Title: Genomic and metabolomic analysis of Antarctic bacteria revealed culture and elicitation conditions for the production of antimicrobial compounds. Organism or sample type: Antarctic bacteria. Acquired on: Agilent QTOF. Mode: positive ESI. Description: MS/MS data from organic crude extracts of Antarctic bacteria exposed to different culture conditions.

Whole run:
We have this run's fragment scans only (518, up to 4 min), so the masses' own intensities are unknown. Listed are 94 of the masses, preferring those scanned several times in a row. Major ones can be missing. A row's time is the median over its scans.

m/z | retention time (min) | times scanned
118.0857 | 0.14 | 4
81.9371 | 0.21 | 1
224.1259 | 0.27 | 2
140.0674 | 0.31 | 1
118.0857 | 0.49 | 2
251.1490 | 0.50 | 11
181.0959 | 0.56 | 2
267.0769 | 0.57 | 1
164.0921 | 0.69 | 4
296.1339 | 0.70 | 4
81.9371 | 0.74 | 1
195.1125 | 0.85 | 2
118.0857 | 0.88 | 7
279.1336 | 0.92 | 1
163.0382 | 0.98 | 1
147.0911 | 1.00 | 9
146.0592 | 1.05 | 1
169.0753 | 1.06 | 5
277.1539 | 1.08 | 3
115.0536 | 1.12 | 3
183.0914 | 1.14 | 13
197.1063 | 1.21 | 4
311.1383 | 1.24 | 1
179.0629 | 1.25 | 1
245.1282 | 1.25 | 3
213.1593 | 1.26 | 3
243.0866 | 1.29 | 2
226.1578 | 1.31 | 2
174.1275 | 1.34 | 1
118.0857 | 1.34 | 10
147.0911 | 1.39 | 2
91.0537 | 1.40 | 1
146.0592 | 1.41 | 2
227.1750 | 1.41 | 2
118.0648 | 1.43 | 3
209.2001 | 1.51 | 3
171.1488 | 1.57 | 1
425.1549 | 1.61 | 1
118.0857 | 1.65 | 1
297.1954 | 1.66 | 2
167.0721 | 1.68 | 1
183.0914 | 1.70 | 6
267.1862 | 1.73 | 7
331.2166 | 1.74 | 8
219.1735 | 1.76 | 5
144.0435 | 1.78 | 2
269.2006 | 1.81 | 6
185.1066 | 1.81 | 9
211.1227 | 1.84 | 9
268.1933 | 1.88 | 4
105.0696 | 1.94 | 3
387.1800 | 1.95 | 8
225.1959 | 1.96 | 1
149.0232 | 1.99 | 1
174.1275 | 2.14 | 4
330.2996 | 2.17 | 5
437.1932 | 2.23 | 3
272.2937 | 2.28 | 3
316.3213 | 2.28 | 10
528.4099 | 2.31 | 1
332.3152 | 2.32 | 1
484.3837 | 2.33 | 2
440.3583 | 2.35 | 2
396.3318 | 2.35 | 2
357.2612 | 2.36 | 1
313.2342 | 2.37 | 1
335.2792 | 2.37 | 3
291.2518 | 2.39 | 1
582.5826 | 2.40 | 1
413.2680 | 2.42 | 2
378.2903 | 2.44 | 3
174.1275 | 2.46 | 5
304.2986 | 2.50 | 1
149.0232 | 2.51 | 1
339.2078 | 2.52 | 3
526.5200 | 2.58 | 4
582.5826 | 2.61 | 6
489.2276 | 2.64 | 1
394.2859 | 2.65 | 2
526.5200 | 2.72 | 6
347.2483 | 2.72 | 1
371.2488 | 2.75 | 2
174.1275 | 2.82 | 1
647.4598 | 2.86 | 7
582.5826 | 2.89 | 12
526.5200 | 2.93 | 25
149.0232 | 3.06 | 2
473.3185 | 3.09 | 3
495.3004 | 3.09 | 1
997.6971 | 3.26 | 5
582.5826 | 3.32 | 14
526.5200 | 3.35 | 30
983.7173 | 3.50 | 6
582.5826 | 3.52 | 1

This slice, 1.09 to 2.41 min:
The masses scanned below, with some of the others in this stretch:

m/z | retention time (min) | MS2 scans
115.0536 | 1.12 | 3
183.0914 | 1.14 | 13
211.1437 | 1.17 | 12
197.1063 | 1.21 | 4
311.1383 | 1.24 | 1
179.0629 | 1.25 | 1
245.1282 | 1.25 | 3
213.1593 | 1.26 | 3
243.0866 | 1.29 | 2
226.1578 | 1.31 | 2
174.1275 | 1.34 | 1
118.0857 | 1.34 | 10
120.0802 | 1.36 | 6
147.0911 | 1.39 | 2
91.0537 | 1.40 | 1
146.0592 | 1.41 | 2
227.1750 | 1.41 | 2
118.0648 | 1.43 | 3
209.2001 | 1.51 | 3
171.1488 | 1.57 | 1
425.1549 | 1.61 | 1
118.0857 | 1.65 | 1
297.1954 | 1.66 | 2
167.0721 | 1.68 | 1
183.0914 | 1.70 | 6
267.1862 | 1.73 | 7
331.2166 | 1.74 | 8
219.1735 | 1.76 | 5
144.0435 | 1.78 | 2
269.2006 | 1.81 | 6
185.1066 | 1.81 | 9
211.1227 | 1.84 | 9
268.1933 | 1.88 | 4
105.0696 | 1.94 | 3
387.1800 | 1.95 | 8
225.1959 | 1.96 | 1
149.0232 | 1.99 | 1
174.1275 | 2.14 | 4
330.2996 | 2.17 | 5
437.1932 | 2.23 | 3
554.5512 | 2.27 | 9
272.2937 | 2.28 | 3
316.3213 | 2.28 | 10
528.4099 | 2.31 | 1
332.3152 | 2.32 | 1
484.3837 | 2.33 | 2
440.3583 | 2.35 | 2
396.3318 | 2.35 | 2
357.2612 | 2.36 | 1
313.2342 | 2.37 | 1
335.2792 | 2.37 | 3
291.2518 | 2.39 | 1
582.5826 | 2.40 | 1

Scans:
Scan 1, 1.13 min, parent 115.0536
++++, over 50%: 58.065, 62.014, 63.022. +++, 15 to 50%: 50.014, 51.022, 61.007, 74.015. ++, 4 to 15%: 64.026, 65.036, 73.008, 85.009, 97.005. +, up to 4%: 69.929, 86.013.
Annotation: The ion is C9H7+. Possibly formed in the source. Confidence 0.91.
Peak formulas, by exact mass:
- 51.022 = C4H3+ loss of C5H4
- 63.022 = C5H3+ loss of C4H4

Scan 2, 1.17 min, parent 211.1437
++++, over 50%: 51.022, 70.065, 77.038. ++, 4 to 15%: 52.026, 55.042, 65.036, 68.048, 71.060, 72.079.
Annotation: C11H19N2O2+; most likely C11H18N2O2 as [M+H]+. No structure assigned. Confidence 0.96. Class: Carboxylic acids and derivatives.
Peak formulas, by exact mass:
- 51.022 = C4H3+
- 68.048 = C4H6N+
- 70.065 = C4H8N+
- 71.060 = C3H7N2+
- 72.079 = C4H10N+
- 77.038 = C6H5+
Ranked candidates for C11H18N2O2 [M+H]+:
- Cyclo(proline-leucine), CC(C)CC1NC(=O)C2CCCN2C1=O, p=0.50
- not listed, p=0.50

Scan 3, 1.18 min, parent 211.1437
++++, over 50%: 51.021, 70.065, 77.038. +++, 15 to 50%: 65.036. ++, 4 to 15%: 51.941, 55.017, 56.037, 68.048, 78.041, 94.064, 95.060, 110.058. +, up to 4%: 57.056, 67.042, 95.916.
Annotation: C11H19N2O2+; most likely C11H18N2O2 as [M+H]+. No structure assigned. Confidence 0.95. Class: Carboxylic acids and derivatives.
Peak formulas, by exact mass:
- 51.021 = C4H3+
- 55.017 = C3H3O+
- 68.048 = C4H6N+
- 70.065 = C4H8N+
- 77.038 = C6H5+
- 94.064 = C6H8N+
- 95.060 = C5H7N2+
- 110.058 = C6H8NO+
Ranked candidates for C11H18N2O2 [M+H]+:
- Cyclo(proline-leucine), CC(C)CC1NC(=O)C2CCCN2C1=O, p=0.50
- not listed, p=0.50

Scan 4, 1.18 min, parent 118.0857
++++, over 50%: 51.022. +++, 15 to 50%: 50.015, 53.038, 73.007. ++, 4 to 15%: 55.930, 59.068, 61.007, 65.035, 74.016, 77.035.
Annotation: The ion is C5H12NO2+. Confidence 0.92.
Peak formulas, by exact mass:
- 51.022 = C4H3+
- 53.038 = C4H5+

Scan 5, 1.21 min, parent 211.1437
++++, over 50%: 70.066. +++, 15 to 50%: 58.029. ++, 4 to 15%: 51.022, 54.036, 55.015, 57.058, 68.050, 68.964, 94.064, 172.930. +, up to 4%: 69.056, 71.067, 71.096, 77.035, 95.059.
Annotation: C11H19N2O2+; most likely C11H18N2O2 as [M+H]+. No structure assigned. Confidence 0.95. Class: Carboxylic acids and derivatives.
Peak formulas, by exact mass:
- 51.022 = C4H3+
- 58.029 = C2H4NO+
- 68.050 = C4H6N+
- 70.066 = C4H8N+
- 94.064 = C6H8N+
Ranked candidates for C11H18N2O2 [M+H]+:
- Cyclo(proline-leucine), CC(C)CC1NC(=O)C2CCCN2C1=O, p=0.50
- not listed, p=0.50

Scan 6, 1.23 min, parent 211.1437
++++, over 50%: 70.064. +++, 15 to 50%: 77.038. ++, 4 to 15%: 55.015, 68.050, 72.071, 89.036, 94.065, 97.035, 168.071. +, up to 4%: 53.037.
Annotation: C11H19N2O2+; most likely C11H18N2O2 as [M+H]+. No structure assigned. Confidence 0.95. Class: Carboxylic acids and derivatives.
Peak formulas, by exact mass:
- 68.050 = C4H6N+
- 70.064 = C4H8N+
- 77.038 = C6H5+
- 94.065 = C6H8N+
Ranked candidates for C11H18N2O2 [M+H]+:
- Cyclo(proline-leucine), CC(C)CC1NC(=O)C2CCCN2C1=O, p=0.50
- not listed, p=0.50

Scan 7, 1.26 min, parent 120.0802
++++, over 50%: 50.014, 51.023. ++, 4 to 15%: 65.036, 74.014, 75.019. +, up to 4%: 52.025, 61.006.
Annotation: The ion is C8H10N+. Confidence 1.00.
Peak formulas, by exact mass:
- 51.023 = C4H3+ loss of C4H7N

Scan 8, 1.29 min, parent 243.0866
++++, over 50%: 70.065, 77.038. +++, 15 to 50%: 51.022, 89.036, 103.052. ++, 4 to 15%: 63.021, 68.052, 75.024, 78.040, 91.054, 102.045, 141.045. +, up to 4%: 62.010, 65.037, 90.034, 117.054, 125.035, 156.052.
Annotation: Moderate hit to lumichrome, Cc1cc2nc3[nH]c(=O)[nH]c(=O)c3nc2cc1C; C12H10N4O2 as [M+H]+. The formula is firmer than the structure. Class: Pteridines and derivatives.
Peak formulas, by exact mass:
- 51.022 = C4H3+
- 63.021 = C5H3+
- 65.037 = C5H5+
- 77.038 = C6H5+
- 90.034 = C6H4N+
- 91.054 = C7H7+
- 103.052 = C8H7+

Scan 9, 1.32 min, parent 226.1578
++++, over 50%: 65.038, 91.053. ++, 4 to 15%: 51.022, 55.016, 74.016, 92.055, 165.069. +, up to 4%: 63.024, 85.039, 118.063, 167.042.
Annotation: The ion is C16H20N+. Confidence 1.00. Class: Benzene and substituted derivatives.
Peak formulas, by exact mass:
- 51.022 = C4H3+
- 65.038 = C5H5+
- 91.053 = C7H7+

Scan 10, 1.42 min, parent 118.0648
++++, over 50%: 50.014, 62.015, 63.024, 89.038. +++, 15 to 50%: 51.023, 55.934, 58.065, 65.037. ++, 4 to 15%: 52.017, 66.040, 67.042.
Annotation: The ion is C8H8N+. Confidence 0.99.
Peak formulas, by exact mass:
- 51.023 = C4H3+ loss of C4H5N
- 63.024 = C5H3+ loss of C3H5N
- 65.037 = C5H5+ loss of C3H3N
- 89.038 = C7H5+ loss of CH3N

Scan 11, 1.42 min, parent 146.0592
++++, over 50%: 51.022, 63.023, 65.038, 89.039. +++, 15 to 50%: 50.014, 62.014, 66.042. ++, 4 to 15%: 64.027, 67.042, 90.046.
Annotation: The ion is C9H8NO+. Confidence 1.00. Class: Indoles and derivatives.
Peak formulas, by exact mass:
- 51.022 = C4H3+ loss of C5H5NO
- 63.023 = C5H3+ loss of C4H5NO
- 65.038 = C5H5+ loss of C4H3NO
- 89.039 = C7H5+ loss of C2H3NO

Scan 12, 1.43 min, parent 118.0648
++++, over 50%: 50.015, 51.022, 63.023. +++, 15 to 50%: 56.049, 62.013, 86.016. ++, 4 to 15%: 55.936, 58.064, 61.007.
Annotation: The ion is C8H8N+. Confidence 0.99.
Peak formulas, by exact mass:
- 51.022 = C4H3+ loss of C4H5N
- 63.023 = C5H3+ loss of C3H5N

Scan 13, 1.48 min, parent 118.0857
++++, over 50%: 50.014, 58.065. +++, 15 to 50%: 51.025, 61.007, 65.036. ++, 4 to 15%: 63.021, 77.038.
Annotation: The ion is C5H12NO2+. Confidence 0.92.
Peak formulas, by exact mass:
- 58.065 = C3H8N+ loss of C2H4O2

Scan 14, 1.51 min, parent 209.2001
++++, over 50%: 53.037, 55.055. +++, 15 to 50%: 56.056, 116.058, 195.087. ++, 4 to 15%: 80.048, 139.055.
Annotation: The ion is C13H25N2+. Confidence 0.98.
Peak formulas, by exact mass:
- 53.037 = C4H5+
- 55.055 = C4H7+
- 80.048 = C5H6N+
Ranked candidates for C13H24N2 [M+H]+:
- N,N'-dicyclohexylmethanimidamide, C(=NC1CCCCC1)NC1CCCCC1, p=0.14
- not listed, p=0.86

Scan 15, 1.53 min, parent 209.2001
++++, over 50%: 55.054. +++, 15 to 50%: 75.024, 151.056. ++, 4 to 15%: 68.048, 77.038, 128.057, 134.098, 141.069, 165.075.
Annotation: The ion is C13H25N2+. Confidence 0.98.
Peak formulas, by exact mass:
- 55.054 = C4H7+
- 68.048 = C4H6N+
- 77.038 = C6H5+

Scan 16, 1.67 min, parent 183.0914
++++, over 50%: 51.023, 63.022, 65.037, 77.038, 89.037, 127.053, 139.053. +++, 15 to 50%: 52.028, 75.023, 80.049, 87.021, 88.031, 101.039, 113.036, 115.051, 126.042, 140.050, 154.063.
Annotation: C12H11N2+; most likely C12H10N2 as [M+H]+. No structure assigned. Confidence 0.98.
Peak formulas, by exact mass:
- 51.023 = C4H3+
- 63.022 = C5H3+
- 65.037 = C5H5+
- 77.038 = C6H5+
- 80.049 = C5H6N+
- 89.037 = C7H5+ loss of C5H6N2
- 101.039 = C8H5+ loss of C4H6N2
- 127.053 = C10H7+ loss of C2H4N2
- 139.053 = C11H7+ loss of CH4N2
- 140.050 = C10H6N+ loss of C2H5N
Ranked candidates for C12H10N2 [M+H]+:
- 5,10-dihydrophenazine, c1ccc2c(c1)Nc1ccccc1N2, p=0.07
- 9H-carbazol-3-amine, Nc1ccc2[nH]c3ccccc3c2c1, p=0.05
- not listed, p=0.88

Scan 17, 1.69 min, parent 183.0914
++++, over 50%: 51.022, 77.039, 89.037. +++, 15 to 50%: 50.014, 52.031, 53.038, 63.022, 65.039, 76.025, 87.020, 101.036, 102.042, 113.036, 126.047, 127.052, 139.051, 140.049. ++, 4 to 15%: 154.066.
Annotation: C12H11N2+; most likely C12H10N2 as [M+H]+. No structure assigned. Confidence 0.97.
Peak formulas, by exact mass:
- 51.022 = C4H3+
- 53.038 = C4H5+
- 63.022 = C5H3+
- 65.039 = C5H5+
- 77.039 = C6H5+
- 89.037 = C7H5+ loss of C5H6N2
- 140.049 = C10H6N+ loss of C2H5N
- 154.066 = C11H8N+ loss of CH3N
Ranked candidates for C12H10N2 [M+H]+:
- 5,10-dihydrophenazine, c1ccc2c(c1)Nc1ccccc1N2, p=0.07
- 9H-carbazol-3-amine, Nc1ccc2[nH]c3ccccc3c2c1, p=0.05
- not listed, p=0.88

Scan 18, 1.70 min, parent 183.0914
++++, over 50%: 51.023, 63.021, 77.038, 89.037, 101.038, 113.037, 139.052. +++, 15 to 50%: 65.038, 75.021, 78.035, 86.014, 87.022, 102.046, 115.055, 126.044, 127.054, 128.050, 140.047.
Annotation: C12H11N2+; most likely C12H10N2 as [M+H]+. No structure assigned. Confidence 0.97.
Peak formulas, by exact mass:
- 51.023 = C4H3+
- 63.021 = C5H3+
- 65.038 = C5H5+
- 77.038 = C6H5+
- 101.038 = C8H5+ loss of C4H6N2
- 113.037 = C9H5+ loss of C3H6N2
- 115.055 = C9H7+ loss of C3H4N2
- 127.054 = C10H7+ loss of C2H4N2
- 128.050 = C9H6N+ loss of C3H5N
Ranked candidates for C12H10N2 [M+H]+:
- 5,10-dihydrophenazine, c1ccc2c(c1)Nc1ccccc1N2, p=0.07
- 9H-carbazol-3-amine, Nc1ccc2[nH]c3ccccc3c2c1, p=0.05
- not listed, p=0.88

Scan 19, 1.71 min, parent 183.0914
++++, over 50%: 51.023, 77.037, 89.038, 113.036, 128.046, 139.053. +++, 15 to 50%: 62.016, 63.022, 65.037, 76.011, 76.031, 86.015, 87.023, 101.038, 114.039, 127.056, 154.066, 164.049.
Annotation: C12H11N2+; most likely C12H10N2 as [M+H]+. No structure assigned. Confidence 0.95.
Peak formulas, by exact mass:
- 51.023 = C4H3+
- 63.022 = C5H3+
- 65.037 = C5H5+
- 77.037 = C6H5+
- 89.038 = C7H5+ loss of C5H6N2
- 101.038 = C8H5+ loss of C4H6N2
- 139.053 = C11H7+ loss of CH4N2
- 154.066 = C11H8N+ loss of CH3N

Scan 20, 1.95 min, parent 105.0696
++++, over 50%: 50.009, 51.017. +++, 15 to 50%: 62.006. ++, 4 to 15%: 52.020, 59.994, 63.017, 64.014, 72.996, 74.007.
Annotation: The ion is C8H9+. Much of the strong signal is not assigned to this ion.

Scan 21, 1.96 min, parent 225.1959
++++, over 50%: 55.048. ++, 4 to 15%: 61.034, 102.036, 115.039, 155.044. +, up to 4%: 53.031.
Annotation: The ion is C13H25N2O+. A better scan would help confirm this. Much of the strong signal is not assigned to this ion.

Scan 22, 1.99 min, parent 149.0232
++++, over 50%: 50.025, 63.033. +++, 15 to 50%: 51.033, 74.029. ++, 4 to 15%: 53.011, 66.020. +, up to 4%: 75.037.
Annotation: Ion formula probably C8H5O3+. Much of the strong signal is not assigned to this ion.

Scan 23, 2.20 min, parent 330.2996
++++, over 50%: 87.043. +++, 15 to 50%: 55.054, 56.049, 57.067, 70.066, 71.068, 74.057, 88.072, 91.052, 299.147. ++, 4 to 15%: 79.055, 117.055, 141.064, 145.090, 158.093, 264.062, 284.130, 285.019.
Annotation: Ion formula probably C19H40NO3+. Confidence 0.79.
Peak formulas, by exact mass:
- 55.054 = C4H7+
- 56.049 = C3H6N+
- 70.066 = C4H8N+
- 79.055 = C6H7+
- 87.043 = C4H7O2+
- 117.055 = C5H9O3+

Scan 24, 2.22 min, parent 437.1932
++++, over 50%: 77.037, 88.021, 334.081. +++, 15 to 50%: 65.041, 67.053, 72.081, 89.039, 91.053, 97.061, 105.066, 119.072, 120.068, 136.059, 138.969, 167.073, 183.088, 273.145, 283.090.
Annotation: Ion formula probably C24H30NaO6+. A better scan would help confirm this.

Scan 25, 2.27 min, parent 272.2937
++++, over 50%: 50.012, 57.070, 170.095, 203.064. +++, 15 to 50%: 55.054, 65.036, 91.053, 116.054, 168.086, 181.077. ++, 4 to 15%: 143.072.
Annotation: Ion formula probably C17H38NO+. A better scan would help confirm this. Much of the strong signal is not assigned to this ion.

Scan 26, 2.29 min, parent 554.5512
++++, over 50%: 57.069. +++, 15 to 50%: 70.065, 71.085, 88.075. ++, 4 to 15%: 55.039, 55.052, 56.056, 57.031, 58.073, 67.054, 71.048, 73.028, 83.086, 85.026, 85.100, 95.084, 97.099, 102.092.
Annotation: Ion formula probably C35H72NO3+. Confidence 0.88.
Peak formulas, by exact mass:
- 57.069 = C4H9+
- 67.054 = C5H7+
- 71.048 = C4H7O+
- 71.085 = C5H11+
- 73.028 = C3H5O2+
- 83.086 = C6H11+
- 85.100 = C6H13+
- 95.084 = C7H11+
- 97.099 = C7H13+

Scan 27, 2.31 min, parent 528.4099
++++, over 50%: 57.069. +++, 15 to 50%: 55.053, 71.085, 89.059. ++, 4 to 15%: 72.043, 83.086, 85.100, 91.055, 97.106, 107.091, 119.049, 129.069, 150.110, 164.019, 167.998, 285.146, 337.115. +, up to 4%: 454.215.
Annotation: [M+NH4]+ of C26H54O9; a weak lead is CCCCCCCCCCOCCOCCOCCOCCOCCOCCOCCOCCO or something close to it. Confidence 0.59. Class: Organooxygen compounds.
Peak formulas, by exact mass:
- 55.053 = C4H7+
- 57.069 = C4H9+
- 71.085 = C5H11+
- 83.086 = C6H11+
- 85.100 = C6H13+
- 89.059 = C4H9O2+
- 91.055 = C7H7+
- 119.049 = C8H7O+
- 129.069 = C10H9+
- 164.019 = C4H6NO6+

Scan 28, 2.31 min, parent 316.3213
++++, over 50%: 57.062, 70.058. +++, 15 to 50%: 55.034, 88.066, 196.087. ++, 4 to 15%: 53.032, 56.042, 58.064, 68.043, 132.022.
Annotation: Ion formula probably C19H42NO2+. A better scan would help confirm this. Much of the strong signal is not assigned to this ion.

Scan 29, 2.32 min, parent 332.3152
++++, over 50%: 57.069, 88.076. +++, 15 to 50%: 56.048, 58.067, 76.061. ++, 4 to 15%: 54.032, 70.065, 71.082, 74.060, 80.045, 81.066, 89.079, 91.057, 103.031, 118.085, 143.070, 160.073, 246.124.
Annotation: Ion formula probably C19H42NO3+. Confidence 0.64.
Peak formulas, by exact mass:
- 57.069 = C4H9+
- 70.065 = C4H8N+
- 74.060 = C3H8NO+
- 88.076 = C4H10NO+
- 118.085 = C5H12NO2+

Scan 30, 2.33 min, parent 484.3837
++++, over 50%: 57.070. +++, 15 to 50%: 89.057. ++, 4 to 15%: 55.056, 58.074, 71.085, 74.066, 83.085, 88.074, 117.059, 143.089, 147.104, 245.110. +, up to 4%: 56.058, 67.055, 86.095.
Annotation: C24H54NO8+; most likely C24H50O8 as [M+NH4]+. No structure assigned. Confidence 0.89. Class: Organooxygen compounds. A better scan would help confirm this.
Peak formulas, by exact mass:
- 57.070 = C4H9+
- 71.085 = C5H11+
- 83.085 = C6H11+
Ranked candidates for C24H50O8 [M+NH4]+:
- CCCCCCCCCCOCCOCCOCCOCCOCCOCCOCCO, p=0.39
- not listed, p=0.61

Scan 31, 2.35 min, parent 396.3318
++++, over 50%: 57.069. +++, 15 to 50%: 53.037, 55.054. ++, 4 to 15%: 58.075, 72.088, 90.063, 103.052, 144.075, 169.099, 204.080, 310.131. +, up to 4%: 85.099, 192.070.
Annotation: C20H46NO6+; most likely C20H42O6 as [M+NH4]+. No structure assigned. Confidence 0.72. Class: Organooxygen compounds. A better scan would help confirm this.
Peak formulas, by exact mass:
- 55.054 = C4H7+
- 57.069 = C4H9+
Ranked candidates for C20H42O6 [M+NH4]+:
- 2-[2-[2-[2-(2-decoxyethoxy)ethoxy]ethoxy]ethoxy]ethanol, CCCCCCCCCCOCCOCCOCCOCCOCCO, p=0.27
- CCCCCCC(C)CCOCCOCCOCCOCCOCCO, p=0.04
- not listed, p=0.69

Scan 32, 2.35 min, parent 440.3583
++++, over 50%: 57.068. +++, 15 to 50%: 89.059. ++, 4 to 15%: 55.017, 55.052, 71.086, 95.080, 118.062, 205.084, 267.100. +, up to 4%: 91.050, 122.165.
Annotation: C22H50NO7+; most likely C22H46O7 as [M+NH4]+. No structure assigned. Confidence 0.82. Class: Organooxygen compounds.
Peak formulas, by exact mass:
- 55.017 = C3H3O+
- 57.068 = C4H9+
- 71.086 = C5H11+
- 89.059 = C4H9O2+
Ranked candidates for C22H46O7 [M+NH4]+:
- CCCCCCCCCCOCCOCCOCCOCCOCCOCCO, p=0.50
- not listed, p=0.50

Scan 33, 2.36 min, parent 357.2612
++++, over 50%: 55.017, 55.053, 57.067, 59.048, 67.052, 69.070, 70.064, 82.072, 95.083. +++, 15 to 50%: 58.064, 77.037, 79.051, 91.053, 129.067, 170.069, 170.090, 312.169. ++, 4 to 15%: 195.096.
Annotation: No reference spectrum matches. No confident formula. Small ions: 70.064 C4H8N+, 69.070 C5H9+, 59.048 C3H7O+, 58.064 C3H8N+, 55.053 C4H7+, 55.017 C3H3O+. Commonly read as 70.064 (proline immonium), though other structures fit.

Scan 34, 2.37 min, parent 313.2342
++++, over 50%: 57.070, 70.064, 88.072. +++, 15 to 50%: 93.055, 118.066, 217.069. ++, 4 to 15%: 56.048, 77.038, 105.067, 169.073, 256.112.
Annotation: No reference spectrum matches. No confident formula. Small ions: 70.064 C4H8N+, 57.070 C4H9+, 56.048 C3H6N+. Commonly read as 70.064 (proline immonium), though other structures fit.

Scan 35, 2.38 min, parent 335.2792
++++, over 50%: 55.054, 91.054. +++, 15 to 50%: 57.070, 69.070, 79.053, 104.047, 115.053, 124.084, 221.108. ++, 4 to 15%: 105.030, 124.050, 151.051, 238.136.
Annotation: C18H39O5+; most likely C18H38O5 as [M+H]+. No structure assigned. Confidence 0.92. Class: Organooxygen compounds. A better scan would help confirm this.
Peak formulas, by exact mass:
- 55.054 = C4H7+
- 57.070 = C4H9+
- 69.070 = C5H9+
- 79.053 = C6H7+
- 91.054 = C7H7+
Ranked candidates for C18H38O5 [M+H]+:
- 2-[2-[2-(2-decoxyethoxy)ethoxy]ethoxy]ethanol, CCCCCCCCCCOCCOCCOCCOCCO, p=0.42
- 2-[2-[2-[2-(3-methylnonoxy)ethoxy]ethoxy]ethoxy]ethanol, CCCCCCC(C)CCOCCOCCOCCOCCO, p=0.05
- not listed, p=0.53

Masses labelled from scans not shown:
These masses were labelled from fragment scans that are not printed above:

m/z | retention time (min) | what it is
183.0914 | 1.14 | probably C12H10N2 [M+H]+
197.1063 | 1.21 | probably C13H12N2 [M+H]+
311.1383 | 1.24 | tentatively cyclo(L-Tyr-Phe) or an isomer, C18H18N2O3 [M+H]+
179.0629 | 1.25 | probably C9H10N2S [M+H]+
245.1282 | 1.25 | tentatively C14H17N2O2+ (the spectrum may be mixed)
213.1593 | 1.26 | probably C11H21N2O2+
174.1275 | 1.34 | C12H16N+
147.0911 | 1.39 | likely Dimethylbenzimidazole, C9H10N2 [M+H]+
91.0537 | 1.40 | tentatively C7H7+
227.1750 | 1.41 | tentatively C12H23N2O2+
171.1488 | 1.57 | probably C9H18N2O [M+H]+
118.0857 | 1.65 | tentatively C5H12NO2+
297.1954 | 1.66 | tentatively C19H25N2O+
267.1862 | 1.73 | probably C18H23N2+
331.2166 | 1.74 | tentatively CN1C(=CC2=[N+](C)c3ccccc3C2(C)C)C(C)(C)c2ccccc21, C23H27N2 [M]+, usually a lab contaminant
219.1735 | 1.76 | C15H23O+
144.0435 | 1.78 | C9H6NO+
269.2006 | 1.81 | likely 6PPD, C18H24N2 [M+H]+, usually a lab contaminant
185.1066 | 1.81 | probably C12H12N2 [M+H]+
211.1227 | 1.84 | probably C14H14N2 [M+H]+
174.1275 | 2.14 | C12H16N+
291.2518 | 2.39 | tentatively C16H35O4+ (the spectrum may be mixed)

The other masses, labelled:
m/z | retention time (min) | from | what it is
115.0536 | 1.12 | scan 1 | probably C9H7+
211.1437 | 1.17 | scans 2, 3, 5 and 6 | probably C11H18N2O2 [M+H]+
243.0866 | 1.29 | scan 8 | tentatively lumichrome or an isomer, C12H10N4O2 [M+H]+
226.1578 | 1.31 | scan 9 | C16H20N+
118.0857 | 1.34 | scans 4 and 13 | C5H12NO2+
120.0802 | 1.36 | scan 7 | C8H10N+
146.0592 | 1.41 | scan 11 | C9H8NO+
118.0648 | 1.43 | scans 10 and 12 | C8H8N+
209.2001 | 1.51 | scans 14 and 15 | C13H25N2+
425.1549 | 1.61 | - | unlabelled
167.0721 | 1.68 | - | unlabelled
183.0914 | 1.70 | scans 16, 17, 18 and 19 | probably C12H10N2 [M+H]+
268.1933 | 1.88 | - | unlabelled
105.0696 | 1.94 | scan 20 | probably C8H9+ (the spectrum may be mixed)
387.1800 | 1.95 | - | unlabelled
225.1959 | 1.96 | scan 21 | probably C13H25N2O+ (the spectrum may be mixed)
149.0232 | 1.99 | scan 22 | tentatively C8H5O3+ (the spectrum may be mixed)
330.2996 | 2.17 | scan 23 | tentatively C19H40NO3+
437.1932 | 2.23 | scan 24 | tentatively C24H30NaO6+
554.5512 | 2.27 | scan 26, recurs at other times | tentatively C35H72NO3+ (perhaps background, or a peak's tail)
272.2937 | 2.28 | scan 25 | tentatively C17H38NO+ (the spectrum may be mixed)
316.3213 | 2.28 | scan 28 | tentatively C19H42NO2+ (the spectrum may be mixed)
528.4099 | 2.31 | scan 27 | tentatively CCCCCCCCCCOCCOCCOCCOCCOCCOCCOCCOCCO or an isomer, C26H54O9 [M+NH4]+, usually a lab contaminant
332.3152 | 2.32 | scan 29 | tentatively C19H42NO3+
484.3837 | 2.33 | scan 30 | probably C24H50O8 [M+NH4]+
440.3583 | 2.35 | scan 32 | probably C22H46O7 [M+NH4]+
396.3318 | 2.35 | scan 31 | probably C20H42O6 [M+NH4]+
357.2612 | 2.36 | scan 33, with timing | probably [M+Na]+ of the molecule that gives 335.2792 (C18H38O5)
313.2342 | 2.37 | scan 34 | unlabelled
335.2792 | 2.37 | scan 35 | probably C18H38O5 [M+H]+
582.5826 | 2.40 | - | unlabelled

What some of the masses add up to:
- At 2.37 min, 2 masses probably come from one molecule, C18H38O5: 335.2792 [M+H]+ and 357.2612 [M+Na]+.